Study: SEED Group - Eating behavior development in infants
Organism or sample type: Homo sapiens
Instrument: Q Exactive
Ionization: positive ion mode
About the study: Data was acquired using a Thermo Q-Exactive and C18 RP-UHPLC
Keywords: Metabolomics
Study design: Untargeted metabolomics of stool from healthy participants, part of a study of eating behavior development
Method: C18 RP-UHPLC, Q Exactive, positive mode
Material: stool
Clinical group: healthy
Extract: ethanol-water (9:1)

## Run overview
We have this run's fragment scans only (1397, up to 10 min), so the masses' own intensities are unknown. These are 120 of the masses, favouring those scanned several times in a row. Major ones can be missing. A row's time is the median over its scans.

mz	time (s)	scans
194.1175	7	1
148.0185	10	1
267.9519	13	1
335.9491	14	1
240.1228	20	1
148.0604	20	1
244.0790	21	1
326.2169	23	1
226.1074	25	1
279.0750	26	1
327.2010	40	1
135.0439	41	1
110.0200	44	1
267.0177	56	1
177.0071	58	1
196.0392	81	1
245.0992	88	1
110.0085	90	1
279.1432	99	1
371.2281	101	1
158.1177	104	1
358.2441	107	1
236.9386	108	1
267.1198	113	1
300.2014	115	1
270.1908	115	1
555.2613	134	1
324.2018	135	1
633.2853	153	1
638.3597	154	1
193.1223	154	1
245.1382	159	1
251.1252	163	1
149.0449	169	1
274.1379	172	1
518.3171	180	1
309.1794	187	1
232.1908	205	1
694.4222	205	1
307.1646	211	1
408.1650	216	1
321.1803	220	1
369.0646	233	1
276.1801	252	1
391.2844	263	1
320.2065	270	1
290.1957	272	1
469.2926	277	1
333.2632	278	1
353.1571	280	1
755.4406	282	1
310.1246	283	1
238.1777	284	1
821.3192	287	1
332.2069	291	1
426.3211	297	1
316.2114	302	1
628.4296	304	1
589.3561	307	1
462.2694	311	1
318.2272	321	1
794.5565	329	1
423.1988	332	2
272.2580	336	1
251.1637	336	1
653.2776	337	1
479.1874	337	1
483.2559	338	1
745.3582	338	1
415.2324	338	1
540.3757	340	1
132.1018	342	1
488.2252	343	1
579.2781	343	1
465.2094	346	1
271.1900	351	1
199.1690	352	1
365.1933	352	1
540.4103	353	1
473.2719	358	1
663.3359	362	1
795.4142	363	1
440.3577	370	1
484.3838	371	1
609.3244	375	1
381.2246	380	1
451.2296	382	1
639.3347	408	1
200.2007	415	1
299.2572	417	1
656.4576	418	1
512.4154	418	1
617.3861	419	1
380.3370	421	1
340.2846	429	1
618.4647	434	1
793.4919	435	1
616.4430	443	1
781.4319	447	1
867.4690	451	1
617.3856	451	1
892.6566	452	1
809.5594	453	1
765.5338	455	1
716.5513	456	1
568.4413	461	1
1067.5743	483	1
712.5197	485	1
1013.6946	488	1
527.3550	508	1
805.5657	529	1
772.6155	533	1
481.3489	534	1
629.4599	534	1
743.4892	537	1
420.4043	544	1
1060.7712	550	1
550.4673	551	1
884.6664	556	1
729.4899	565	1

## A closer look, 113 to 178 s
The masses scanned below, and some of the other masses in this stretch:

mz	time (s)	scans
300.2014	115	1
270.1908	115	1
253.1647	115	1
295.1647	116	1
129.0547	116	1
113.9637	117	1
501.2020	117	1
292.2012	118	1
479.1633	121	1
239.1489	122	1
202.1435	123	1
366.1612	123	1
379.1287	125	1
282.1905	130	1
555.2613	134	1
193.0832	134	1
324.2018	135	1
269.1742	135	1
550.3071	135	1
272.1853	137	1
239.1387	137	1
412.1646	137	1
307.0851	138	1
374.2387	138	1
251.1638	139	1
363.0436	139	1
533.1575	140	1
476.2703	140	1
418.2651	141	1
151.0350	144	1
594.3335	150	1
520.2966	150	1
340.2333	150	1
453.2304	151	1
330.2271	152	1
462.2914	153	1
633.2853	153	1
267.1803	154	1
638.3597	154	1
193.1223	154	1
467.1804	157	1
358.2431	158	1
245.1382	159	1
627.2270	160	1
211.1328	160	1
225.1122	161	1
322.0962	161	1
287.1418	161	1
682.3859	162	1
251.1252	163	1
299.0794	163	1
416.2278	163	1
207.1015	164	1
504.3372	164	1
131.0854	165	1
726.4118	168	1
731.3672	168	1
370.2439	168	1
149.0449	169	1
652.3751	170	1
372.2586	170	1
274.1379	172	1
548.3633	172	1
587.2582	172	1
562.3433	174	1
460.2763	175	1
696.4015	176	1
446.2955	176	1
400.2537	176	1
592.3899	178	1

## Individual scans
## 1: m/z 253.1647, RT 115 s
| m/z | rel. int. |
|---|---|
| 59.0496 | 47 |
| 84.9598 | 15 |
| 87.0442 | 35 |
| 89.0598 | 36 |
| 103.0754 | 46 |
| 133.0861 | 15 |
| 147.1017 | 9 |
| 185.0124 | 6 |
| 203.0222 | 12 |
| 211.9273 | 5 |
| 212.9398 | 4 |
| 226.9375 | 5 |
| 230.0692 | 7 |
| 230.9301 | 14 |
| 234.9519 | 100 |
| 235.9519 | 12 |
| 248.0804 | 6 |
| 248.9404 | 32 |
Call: Ion formula C11H25O6+; adduct and structure open.

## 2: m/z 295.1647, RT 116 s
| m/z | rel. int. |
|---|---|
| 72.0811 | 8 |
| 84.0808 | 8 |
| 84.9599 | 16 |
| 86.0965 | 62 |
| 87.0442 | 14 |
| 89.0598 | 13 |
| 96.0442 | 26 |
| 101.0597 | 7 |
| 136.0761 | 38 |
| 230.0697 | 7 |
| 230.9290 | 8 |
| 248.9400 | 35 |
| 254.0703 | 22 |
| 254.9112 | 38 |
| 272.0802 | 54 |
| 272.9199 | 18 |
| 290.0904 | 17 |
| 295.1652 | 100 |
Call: C15H23N2O4+; most likely C15H22N2O4 as [M+H]+. No structure assigned.

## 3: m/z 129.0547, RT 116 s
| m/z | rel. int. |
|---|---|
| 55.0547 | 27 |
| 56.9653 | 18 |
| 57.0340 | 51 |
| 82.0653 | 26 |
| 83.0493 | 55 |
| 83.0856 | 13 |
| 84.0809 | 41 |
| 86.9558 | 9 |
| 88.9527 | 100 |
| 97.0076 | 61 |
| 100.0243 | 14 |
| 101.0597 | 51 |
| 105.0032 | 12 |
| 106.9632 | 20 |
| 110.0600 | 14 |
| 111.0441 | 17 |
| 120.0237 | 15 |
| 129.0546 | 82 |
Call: Losses from the precursor: H2O to 111.0441, CO to 101.0597, CH2O2 to 83.0493, C2H2O3 to 55.0547. Low-mass fragments fit 83.0493 C5H7O+, 57.0340 C3H5O+, 55.0547 C4H7+.

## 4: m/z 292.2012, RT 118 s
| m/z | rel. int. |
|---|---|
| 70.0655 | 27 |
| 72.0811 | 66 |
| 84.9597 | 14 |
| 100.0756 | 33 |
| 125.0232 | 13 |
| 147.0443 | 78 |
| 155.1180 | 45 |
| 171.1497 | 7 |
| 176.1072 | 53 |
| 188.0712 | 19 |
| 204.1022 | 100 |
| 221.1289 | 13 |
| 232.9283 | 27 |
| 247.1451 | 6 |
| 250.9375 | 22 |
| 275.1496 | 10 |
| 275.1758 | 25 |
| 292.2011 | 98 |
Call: Ion formula C16H26N3O2+; adduct and structure open. Estimated probability 0.98.
Assigned peaks:
  70.0655 C4H8N+
  72.0811 C4H10N+
  100.0756 C5H10NO+
  147.0443 C9H7O2+
  155.1180 C8H15N2O+
  171.1497 C9H19N2O+
  176.1072 C11H14NO+
  204.1022 C12H14NO2+ (C4H12N2 lost)
  221.1289 C12H17N2O2+ (C4H9N lost)
  247.1451 C14H19N2O2+ (C2H7N lost)
  275.1758 C16H23N2O2+ (NH3 lost)
  292.2011 C16H26N3O2+ precursor

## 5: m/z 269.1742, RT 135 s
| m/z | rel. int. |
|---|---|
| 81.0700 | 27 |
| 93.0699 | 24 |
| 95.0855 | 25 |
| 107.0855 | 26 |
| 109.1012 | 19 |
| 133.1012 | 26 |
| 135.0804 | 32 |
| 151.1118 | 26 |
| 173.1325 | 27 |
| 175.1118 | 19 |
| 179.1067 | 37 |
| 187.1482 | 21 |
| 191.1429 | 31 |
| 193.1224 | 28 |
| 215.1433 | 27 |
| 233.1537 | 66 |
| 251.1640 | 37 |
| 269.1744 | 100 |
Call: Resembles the [M+H]+ spectrum of Verrucarol (CC1=CC2OC3CC(O)C(C)(C2(CO)CC1)C31CO1, m/z 267.1591); the precursor differs by +H2. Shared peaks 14, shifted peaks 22. That gives C15H24O4 ([M+H]+). The scaffold is a hypothesis.
Assigned peaks:
  81.0700 C6H9+
  93.0699 C7H9+
  95.0855 C7H11+
  107.0855 C8H11+
  109.1012 C8H13+
  135.0804 C9H11O+
  173.1325 C13H17+
  175.1118 C12H15O+
  187.1482 C14H19+
  191.1429 C13H19O+ (C2H6O3 lost)
  215.1433 C15H19O+ (3 H2O lost)
  233.1537 C15H21O2+ (2 H2O lost)
  251.1640 C15H23O3+ (H2O lost)
  269.1744 C15H25O4+ precursor

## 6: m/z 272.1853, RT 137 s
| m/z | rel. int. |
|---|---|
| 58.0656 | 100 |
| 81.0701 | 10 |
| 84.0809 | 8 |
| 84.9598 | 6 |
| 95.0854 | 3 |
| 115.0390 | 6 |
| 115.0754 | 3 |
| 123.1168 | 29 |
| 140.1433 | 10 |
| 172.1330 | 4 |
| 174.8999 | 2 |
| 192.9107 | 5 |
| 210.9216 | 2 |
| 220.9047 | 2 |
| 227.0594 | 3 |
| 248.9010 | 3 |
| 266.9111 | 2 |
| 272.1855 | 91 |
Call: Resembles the [M+H]+ spectrum of 2,2,6,6-Tetramethyl-4-piperidinyl methacrylate (C=C(C)C(=O)OC1CC(C)(C)NC(C)(C)C1, m/z 226.1802); the precursor differs by +CH2O2. 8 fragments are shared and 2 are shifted. Ion C14H26NO4+, neutral C14H25NO4. Treat the relationship as a lead only.
Assigned peaks:
  58.0656 C3H8N+
  81.0701 C6H9+
  84.0809 C5H10N+
  95.0854 C7H11+
  115.0390 C5H7O3+
  115.0754 C6H11O2+
  123.1168 C9H15+
  140.1433 C9H18N+
  272.1855 C14H26NO4+ precursor

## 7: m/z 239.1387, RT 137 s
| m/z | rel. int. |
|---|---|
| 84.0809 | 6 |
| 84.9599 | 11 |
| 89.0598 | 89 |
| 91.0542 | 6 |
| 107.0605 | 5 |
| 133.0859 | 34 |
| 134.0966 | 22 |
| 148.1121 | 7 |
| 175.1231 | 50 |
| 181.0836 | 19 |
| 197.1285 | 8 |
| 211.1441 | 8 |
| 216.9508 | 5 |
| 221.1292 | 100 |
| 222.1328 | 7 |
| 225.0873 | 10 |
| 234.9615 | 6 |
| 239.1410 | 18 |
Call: C12H19N2O3+; most likely C12H18N2O3 as [M+H]+. No structure assigned. Estimated probability 0.89. Likely class: Carboxylic acids and derivatives.
Assigned peaks:
  84.0809 C5H10N+
  91.0542 C7H7+
  107.0605 C6H7N2+
  134.0966 C9H12N+
  148.1121 C10H14N+ (C2H5NO3 lost)
  175.1231 C11H15N2+ (CH2O2 + H2O lost)
  197.1285 C10H17N2O2+ (C2H2O lost)
  211.1441 C11H19N2O2+ (CO lost)
  221.1292 C12H17N2O2+ (H2O lost)
  239.1410 C12H19N2O3+ precursor

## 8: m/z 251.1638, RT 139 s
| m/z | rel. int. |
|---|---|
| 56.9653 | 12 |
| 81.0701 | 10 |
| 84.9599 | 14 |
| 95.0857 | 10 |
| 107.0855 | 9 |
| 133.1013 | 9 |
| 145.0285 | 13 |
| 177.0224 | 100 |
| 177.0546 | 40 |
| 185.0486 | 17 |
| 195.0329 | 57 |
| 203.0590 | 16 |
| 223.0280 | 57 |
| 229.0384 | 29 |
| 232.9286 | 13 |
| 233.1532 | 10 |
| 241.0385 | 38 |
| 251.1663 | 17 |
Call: Ion formula C15H23O3+; adduct and structure open. This scan alone may not settle the call. Much of the strong signal is not assigned to this ion.

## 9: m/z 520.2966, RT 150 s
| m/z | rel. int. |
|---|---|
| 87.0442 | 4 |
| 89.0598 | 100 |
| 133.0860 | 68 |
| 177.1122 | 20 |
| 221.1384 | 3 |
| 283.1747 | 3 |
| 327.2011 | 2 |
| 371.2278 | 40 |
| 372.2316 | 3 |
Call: C21H46NO13+; most likely C21H42O13 as [M+NH4]+. No structure assigned. Estimated probability 0.93. Likely class: Organooxygen compounds.
Assigned peaks:
  87.0442 C4H7O2+
  89.0598 C4H9O2+
  177.1122 C8H17O4+
  371.2278 C16H35O9+
Candidates for C21H42O13 [M+NH4]+, with the chance of each:
  OCCOCCOCCOCCOCCOCCOCCOCCOC1OCC(O)C(O)C1O (in silico): 0.10
  OCCOCCOCCOCCOCCOCCOCCOCCOC1OC(CO)C(O)C1O (in silico): 0.05
  something else: 0.85

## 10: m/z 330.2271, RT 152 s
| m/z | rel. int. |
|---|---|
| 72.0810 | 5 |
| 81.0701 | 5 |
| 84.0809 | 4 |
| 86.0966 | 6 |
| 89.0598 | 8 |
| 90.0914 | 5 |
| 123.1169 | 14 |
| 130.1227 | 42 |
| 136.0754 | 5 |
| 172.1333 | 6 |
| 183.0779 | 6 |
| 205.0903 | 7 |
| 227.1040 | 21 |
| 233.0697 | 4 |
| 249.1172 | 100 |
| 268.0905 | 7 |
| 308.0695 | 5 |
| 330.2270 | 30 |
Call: Ion formula C17H32NO5+; adduct and structure open. This scan alone may not settle the call. Much of the strong signal is not assigned to this ion.

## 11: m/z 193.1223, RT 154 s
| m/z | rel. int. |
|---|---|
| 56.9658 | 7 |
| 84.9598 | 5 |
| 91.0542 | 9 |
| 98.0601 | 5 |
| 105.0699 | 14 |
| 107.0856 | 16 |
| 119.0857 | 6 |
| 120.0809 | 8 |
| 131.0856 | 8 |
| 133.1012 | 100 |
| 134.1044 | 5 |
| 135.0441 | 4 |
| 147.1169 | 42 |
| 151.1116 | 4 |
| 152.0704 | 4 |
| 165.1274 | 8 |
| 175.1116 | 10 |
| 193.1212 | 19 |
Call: Ion formula C12H17O2+; adduct and structure open. Estimated probability 1.00.
Assigned peaks:
  91.0542 C7H7+
  105.0699 C8H9+ (C4H8O2 lost)
  107.0856 C8H11+ (C4H6O2 lost)
  119.0857 C9H11+ (C3H6O2 lost)
  131.0856 C10H11+ (C2H6O2 lost)
  135.0441 C8H7O2+ (C4H10 lost)
  147.1169 C11H15+ (CH2O2 lost)
  151.1116 C10H15O+ (C2H2O lost)
  165.1274 C11H17O+ (CO lost)
  175.1116 C12H15O+ (H2O lost)
  193.1212 C12H17O2+ precursor

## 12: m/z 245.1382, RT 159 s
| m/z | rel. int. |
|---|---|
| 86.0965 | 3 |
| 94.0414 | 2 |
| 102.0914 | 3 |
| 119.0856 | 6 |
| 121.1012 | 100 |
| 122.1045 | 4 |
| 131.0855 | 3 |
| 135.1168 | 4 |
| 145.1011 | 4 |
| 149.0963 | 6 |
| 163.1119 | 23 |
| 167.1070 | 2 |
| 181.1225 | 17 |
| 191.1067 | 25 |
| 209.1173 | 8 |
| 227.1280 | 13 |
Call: C12H21O5+; most likely C12H20O5 as [M+H]+. No structure assigned. Estimated probability 0.99.
Assigned peaks:
  119.0856 C9H11+
  121.1012 C9H13+
  135.1168 C10H15+
  149.0963 C10H13O+
  163.1119 C11H15O+
  181.1225 C11H17O2+ (CH2O2 + H2O lost)
  191.1067 C12H15O2+ (3 H2O lost)
  209.1173 C12H17O3+ (2 H2O lost)
  227.1280 C12H19O4+ (H2O lost)

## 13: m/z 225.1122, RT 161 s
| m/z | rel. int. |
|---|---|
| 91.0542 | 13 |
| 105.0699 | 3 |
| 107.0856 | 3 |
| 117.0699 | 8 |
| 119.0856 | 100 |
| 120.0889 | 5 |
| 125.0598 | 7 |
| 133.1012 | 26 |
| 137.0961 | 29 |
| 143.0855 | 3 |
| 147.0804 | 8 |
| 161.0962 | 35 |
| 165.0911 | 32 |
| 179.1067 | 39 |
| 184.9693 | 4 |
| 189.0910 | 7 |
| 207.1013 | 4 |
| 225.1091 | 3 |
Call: C12H17O4+; most likely C12H16O4 as [M+H]+. No structure assigned. Estimated probability 0.72.
Assigned peaks:
  91.0542 C7H7+
  117.0699 C9H9+
  119.0856 C9H11+
  125.0598 C7H9O2+
  137.0961 C9H13O+ (C3H4O3 lost)
  147.0804 C10H11O+ (C2H6O3 lost)
  161.0962 C11H13O+ (CH2O2 + H2O lost)
  165.0911 C10H13O2+ (C2H4O2 lost)
  179.1067 C11H15O2+ (CH2O2 lost)
  189.0910 C12H13O2+ (2 H2O lost)
  207.1013 C12H15O3+ (H2O lost)

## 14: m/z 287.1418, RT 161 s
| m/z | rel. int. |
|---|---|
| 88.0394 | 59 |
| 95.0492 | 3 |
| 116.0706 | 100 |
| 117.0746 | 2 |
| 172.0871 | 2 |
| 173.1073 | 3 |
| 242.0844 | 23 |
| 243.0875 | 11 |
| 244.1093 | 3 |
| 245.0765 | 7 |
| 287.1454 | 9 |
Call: Ranked ion formulas (unconfirmed): C13H23N2O3S+, score 0.46. Losses from the precursor: C2H7N to 242.0844. Low-mass fragments fit 116.0706 C5H10NO2+, 88.0394 C3H6NO2+.

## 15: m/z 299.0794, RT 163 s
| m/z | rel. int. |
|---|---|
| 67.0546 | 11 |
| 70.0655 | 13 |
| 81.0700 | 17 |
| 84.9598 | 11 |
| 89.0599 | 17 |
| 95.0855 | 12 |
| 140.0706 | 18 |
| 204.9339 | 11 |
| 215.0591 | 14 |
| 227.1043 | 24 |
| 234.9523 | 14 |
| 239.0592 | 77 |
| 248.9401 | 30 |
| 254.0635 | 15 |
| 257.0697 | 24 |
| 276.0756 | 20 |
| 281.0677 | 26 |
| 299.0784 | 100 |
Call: C13H16ClN2O4+; most likely C13H15ClN2O4 as [M+H]+. No structure assigned. Estimated probability 0.78.
Assigned peaks:
  67.0546 C5H7+
  70.0655 C4H8N+
  81.0700 C6H9+
  89.0599 C4H9O2+
  95.0855 C7H11+
  140.0706 C7H10NO2+
  215.0591 C9H12ClN2O2+ (C4H4O2 lost)
  239.0592 C11H12ClN2O2+ (C2H4O2 lost)
  257.0697 C11H14ClN2O3+ (C2H2O lost)
  281.0677 C13H14ClN2O3+ (H2O lost)
  299.0784 C13H16ClN2O4+ precursor

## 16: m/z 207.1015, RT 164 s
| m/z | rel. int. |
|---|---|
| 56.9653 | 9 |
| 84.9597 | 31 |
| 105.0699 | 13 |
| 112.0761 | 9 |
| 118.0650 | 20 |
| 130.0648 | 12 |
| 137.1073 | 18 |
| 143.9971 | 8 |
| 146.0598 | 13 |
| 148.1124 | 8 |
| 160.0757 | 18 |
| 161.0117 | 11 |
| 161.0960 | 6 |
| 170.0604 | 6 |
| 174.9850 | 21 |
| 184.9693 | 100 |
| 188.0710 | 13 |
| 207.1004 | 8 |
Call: Ion formula probably C12H15O3+. Much of the strong signal is not assigned to this ion.

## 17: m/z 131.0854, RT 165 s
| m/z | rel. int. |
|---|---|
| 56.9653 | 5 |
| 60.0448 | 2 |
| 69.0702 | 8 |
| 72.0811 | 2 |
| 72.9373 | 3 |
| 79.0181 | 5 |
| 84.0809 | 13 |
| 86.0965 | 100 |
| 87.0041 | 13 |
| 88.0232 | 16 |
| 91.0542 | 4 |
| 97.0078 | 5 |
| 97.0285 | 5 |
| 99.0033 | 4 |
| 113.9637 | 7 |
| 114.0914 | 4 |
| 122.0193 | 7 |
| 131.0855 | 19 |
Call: Low-mass fragments fit 69.0702 C5H9+.

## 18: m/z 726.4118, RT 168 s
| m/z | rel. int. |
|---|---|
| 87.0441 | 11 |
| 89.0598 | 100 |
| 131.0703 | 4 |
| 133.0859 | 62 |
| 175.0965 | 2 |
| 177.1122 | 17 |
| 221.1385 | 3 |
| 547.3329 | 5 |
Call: C30H64NO18+; most likely C30H60O18 as [M+NH4]+. No structure assigned. Estimated probability 0.91. Likely class: Organooxygen compounds.
Assigned peaks:
  87.0441 C4H7O2+
  89.0598 C4H9O2+
  177.1122 C8H17O4+
  547.3329 C24H51O13+
Candidates for C30H60O18 [M+NH4]+, with the chance of each:
  OCCOCCOCCOCCOCCOCCOCCOCCOCCOCCOCCOCCOC1OC(CO)C(O)C(O)C1O (in silico): 0.18
  something else: 0.82

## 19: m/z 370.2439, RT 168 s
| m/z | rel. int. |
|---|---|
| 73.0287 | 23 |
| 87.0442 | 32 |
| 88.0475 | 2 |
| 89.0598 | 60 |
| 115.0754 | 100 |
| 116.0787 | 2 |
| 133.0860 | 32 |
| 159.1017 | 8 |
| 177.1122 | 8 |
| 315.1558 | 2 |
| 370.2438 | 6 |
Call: C16H36NO8+; most likely C16H32O8 as [M+NH4]+. No structure assigned. Estimated probability 0.99.
Assigned peaks:
  73.0287 C3H5O2+
  87.0442 C4H7O2+
  89.0598 C4H9O2+
  115.0754 C6H11O2+
  159.1017 C8H15O3+
  177.1122 C8H17O4+
  370.2438 C16H36NO8+ precursor

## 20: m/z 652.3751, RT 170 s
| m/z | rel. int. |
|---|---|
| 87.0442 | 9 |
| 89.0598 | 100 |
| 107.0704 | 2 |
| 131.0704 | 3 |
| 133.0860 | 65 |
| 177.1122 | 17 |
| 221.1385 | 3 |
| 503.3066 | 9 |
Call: C27H58NO16+; most likely C27H54O16 as [M+NH4]+. No structure assigned. Estimated probability 0.96.
Assigned peaks:
  87.0442 C4H7O2+
  89.0598 C4H9O2+
  177.1122 C8H17O4+
  503.3066 C22H47O12+
Candidates for C27H54O16 [M+NH4]+, with the chance of each:
  OCCOCCOCCOCCOCCOCCOCCOCCOCCOCCOCCOC1OCC(O)C(O)C1O (in silico): 0.13
  OCCOCCOCCOCCOCCOCCOCCOCCOCCOCCOCCOC1OC(CO)C(O)C1O (in silico): 0.03
  COC(=O)C(O)C(O)COCCOCCOCCOCCOCCOCCOCCOCCOCCOCCOCCO (in silico): 0.03
  something else: 0.81

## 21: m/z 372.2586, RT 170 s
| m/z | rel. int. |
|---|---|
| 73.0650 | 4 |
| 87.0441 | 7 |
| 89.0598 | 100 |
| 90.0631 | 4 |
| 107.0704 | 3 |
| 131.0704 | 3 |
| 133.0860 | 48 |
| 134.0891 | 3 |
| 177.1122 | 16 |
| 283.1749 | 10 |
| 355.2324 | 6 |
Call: C16H38NO8+; most likely C16H34O8 as [M+NH4]+. No structure assigned. Estimated probability 0.98. Likely class: Organooxygen compounds.
Assigned peaks:
  87.0441 C4H7O2+
  89.0598 C4H9O2+
  177.1122 C8H17O4+
  283.1749 C12H27O7+ (C4H11NO lost)
  355.2324 C16H35O8+ (NH3 lost)

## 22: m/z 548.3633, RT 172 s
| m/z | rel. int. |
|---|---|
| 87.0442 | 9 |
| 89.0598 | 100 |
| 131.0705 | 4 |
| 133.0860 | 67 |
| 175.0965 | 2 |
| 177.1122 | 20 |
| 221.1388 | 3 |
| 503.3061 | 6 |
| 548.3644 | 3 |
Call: C24H54NO12+; most likely C24H50O12 as [M+NH4]+. No structure assigned. Estimated probability 0.95. Likely class: Organooxygen compounds.
Assigned peaks:
  87.0442 C4H7O2+
  89.0598 C4H9O2+
  177.1122 C8H17O4+
  503.3061 C22H47O12+ (C2H7N lost)
  548.3644 C24H54NO12+ precursor
Candidates for C24H50O12 [M+NH4]+, with the chance of each:
  CCOCCOCCOCCOCCOCCOCCOCCOCCOCCOCCOCCO (in silico): 0.13
  something else: 0.87

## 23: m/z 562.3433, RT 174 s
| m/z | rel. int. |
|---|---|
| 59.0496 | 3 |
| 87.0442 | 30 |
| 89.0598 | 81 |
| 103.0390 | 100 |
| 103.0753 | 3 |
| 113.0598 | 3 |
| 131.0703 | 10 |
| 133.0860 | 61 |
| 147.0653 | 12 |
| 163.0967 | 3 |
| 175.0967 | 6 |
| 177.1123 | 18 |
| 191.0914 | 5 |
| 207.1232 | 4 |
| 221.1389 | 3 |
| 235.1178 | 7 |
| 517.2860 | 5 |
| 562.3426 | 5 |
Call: C24H52NO13+; most likely C24H48O13 as [M+NH4]+. No structure assigned. Estimated probability 0.99. Likely class: Carboxylic acids and derivatives.
Assigned peaks:
  87.0442 C4H7O2+
  89.0598 C4H9O2+
  103.0390 C4H7O3+
  131.0703 C6H11O3+
  147.0653 C6H11O4+
  175.0967 C8H15O4+
  177.1123 C8H17O4+
  191.0914 C8H15O5+
  235.1178 C10H19O6+
  517.2860 C22H45O13+ (C2H7N lost)
  562.3426 C24H52NO13+ precursor
Candidates for C24H48O13 [M+NH4]+, with the chance of each:
  CCOC(=O)COCCOCCOCCOCCOCCOCCOCCOCCOCCOCCO (in silico): 0.19
  COC(=O)CCOCCOCCOCCOCCOCCOCCOCCOCCOCCOCCO: 0.03
  something else: 0.78

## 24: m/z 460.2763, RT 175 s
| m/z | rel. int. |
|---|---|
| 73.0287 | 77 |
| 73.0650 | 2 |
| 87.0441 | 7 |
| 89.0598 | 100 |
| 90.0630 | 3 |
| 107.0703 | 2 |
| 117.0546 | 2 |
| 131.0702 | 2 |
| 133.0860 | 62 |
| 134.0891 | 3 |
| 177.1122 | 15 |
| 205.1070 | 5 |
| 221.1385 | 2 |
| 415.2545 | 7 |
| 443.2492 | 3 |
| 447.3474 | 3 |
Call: C19H42NO11+; most likely C19H38O11 as [M+NH4]+. No structure assigned. Estimated probability 0.96.
Assigned peaks:
  73.0287 C3H5O2+
  87.0441 C4H7O2+
  89.0598 C4H9O2+
  177.1122 C8H17O4+
  205.1070 C9H17O5+
  415.2545 C18H39O10+ (CH3NO lost)
Candidates for C19H38O11 [M+NH4]+, with the chance of each:
  O=COCCOCCOCCOCCOCCOCCOCCOCCOCCO (in silico): 0.21
  something else: 0.79

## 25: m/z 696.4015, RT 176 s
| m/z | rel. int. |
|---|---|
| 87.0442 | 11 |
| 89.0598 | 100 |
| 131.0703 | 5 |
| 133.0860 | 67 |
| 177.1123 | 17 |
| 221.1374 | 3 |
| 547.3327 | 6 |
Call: C29H62NO17+; most likely C29H58O17 as [M+NH4]+. No structure assigned. Estimated probability 0.96. Likely class: Organooxygen compounds.
Assigned peaks:
  87.0442 C4H7O2+
  89.0598 C4H9O2+
  131.0703 C6H11O3+
  177.1123 C8H17O4+
  547.3327 C24H51O13+
Candidates for C29H58O17 [M+NH4]+, with the chance of each:
  OCCOCCOCCOCCOCCOCCOCCOCCOCCOCCOCCOCCOC1OCC(O)C(O)C1O (in silico): 0.14
  OCCOCCOCCOCCOCCOCCOCCOCCOCCOCCOCCOCCOC1OC(CO)C(O)C1O (in silico): 0.04
  something else: 0.82

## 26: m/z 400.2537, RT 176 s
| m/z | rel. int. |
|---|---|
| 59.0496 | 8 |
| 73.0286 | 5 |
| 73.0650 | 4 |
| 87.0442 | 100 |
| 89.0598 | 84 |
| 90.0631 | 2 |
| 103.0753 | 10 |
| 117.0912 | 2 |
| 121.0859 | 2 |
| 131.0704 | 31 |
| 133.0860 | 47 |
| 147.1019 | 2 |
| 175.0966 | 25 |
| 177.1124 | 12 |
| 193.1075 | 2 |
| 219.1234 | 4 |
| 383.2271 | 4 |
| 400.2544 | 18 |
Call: C17H38NO9+; most likely C17H34O9 as [M+NH4]+. No structure assigned. Estimated probability 0.99.
Assigned peaks:
  59.0496 C3H7O+
  73.0286 C3H5O2+
  87.0442 C4H7O2+
  89.0598 C4H9O2+
  103.0753 C5H11O2+
  131.0704 C6H11O3+
  175.0966 C8H15O4+
  177.1124 C8H17O4+
  219.1234 C10H19O5+
  400.2544 C17H38NO9+ precursor

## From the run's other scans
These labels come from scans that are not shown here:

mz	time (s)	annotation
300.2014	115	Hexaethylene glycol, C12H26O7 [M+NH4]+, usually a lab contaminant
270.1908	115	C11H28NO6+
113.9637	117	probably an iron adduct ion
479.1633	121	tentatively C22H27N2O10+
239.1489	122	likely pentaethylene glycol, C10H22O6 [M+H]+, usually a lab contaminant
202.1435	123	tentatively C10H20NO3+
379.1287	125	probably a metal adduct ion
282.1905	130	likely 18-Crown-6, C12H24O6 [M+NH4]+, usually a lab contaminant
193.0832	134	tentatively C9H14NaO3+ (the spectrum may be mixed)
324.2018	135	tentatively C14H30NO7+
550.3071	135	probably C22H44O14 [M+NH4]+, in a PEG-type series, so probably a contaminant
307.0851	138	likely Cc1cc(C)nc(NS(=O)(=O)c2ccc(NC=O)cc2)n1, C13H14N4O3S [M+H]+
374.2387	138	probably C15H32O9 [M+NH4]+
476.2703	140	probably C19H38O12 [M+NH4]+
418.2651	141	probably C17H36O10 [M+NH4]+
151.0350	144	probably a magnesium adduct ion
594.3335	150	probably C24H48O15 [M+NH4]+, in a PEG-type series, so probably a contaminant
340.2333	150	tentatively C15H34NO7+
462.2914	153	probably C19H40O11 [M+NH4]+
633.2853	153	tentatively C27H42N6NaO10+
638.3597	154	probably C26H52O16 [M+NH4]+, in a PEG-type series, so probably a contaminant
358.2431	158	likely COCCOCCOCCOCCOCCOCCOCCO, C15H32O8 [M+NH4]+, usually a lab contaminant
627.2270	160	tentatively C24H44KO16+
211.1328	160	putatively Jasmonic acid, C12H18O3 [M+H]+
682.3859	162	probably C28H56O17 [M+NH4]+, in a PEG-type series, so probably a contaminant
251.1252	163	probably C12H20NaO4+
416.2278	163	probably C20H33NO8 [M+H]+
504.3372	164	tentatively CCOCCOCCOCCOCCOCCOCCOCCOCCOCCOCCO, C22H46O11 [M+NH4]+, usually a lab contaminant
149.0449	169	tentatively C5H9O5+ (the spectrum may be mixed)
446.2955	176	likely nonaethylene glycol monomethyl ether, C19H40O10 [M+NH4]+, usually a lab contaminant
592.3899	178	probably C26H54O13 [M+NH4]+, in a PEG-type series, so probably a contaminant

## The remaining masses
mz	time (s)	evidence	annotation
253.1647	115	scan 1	probably C11H25O6+
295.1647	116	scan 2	probably C15H22N2O4 [M+H]+
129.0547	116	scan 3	no label
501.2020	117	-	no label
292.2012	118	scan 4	C16H26N3O2+
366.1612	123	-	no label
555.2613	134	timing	probably [M+Na]+ of the molecule that gives 550.3071 (C22H44O14), in a PEG-type series, so probably a contaminant
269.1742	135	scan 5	probably C15H24O4 [M+H]+
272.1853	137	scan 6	probably C14H25NO4 [M+H]+
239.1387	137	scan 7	probably C12H18N2O3 [M+H]+
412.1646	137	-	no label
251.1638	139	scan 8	probably C15H23O3+ (the spectrum may be mixed)
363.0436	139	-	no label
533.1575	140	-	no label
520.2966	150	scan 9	probably C21H42O13 [M+NH4]+
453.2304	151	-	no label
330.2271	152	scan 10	probably C17H32NO5+ (the spectrum may be mixed)
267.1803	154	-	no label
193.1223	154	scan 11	C12H17O2+
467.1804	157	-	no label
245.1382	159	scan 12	probably C12H20O5 [M+H]+
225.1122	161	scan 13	probably C12H16O4 [M+H]+
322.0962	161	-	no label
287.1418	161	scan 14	no label
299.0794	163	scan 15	probably C13H15ClN2O4 [M+H]+
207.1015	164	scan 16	tentatively C12H15O3+ (the spectrum may be mixed)
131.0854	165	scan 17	no label
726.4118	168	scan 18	probably C30H60O18 [M+NH4]+, in a PEG-type series, so probably a contaminant
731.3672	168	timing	probably [M+Na]+ of the molecule that gives 726.4118 (C30H60O18), in a PEG-type series, so probably a contaminant
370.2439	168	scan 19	probably C16H32O8 [M+NH4]+
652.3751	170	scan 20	probably C27H54O16 [M+NH4]+
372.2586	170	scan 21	probably C16H34O8 [M+NH4]+
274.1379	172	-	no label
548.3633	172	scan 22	probably C24H50O12 [M+NH4]+, in a PEG-type series, so probably a contaminant
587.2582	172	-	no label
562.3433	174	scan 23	probably C24H48O13 [M+NH4]+
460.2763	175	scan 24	probably C19H38O11 [M+NH4]+
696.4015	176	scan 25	probably C29H58O17 [M+NH4]+
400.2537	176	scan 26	probably C17H34O9 [M+NH4]+, in a PEG-type series, so probably a contaminant

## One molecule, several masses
- At 135 s, 2 masses probably come from one molecule, C22H44O14, in a PEG-type series, so probably a contaminant: 550.3071 [M+NH4]+ and 555.2613 [M+Na]+.
- At 168 s, 2 masses probably come from one molecule, C30H60O18, in a PEG-type series, so probably a contaminant: 726.4118 [M+NH4]+ and 731.3672 [M+Na]+.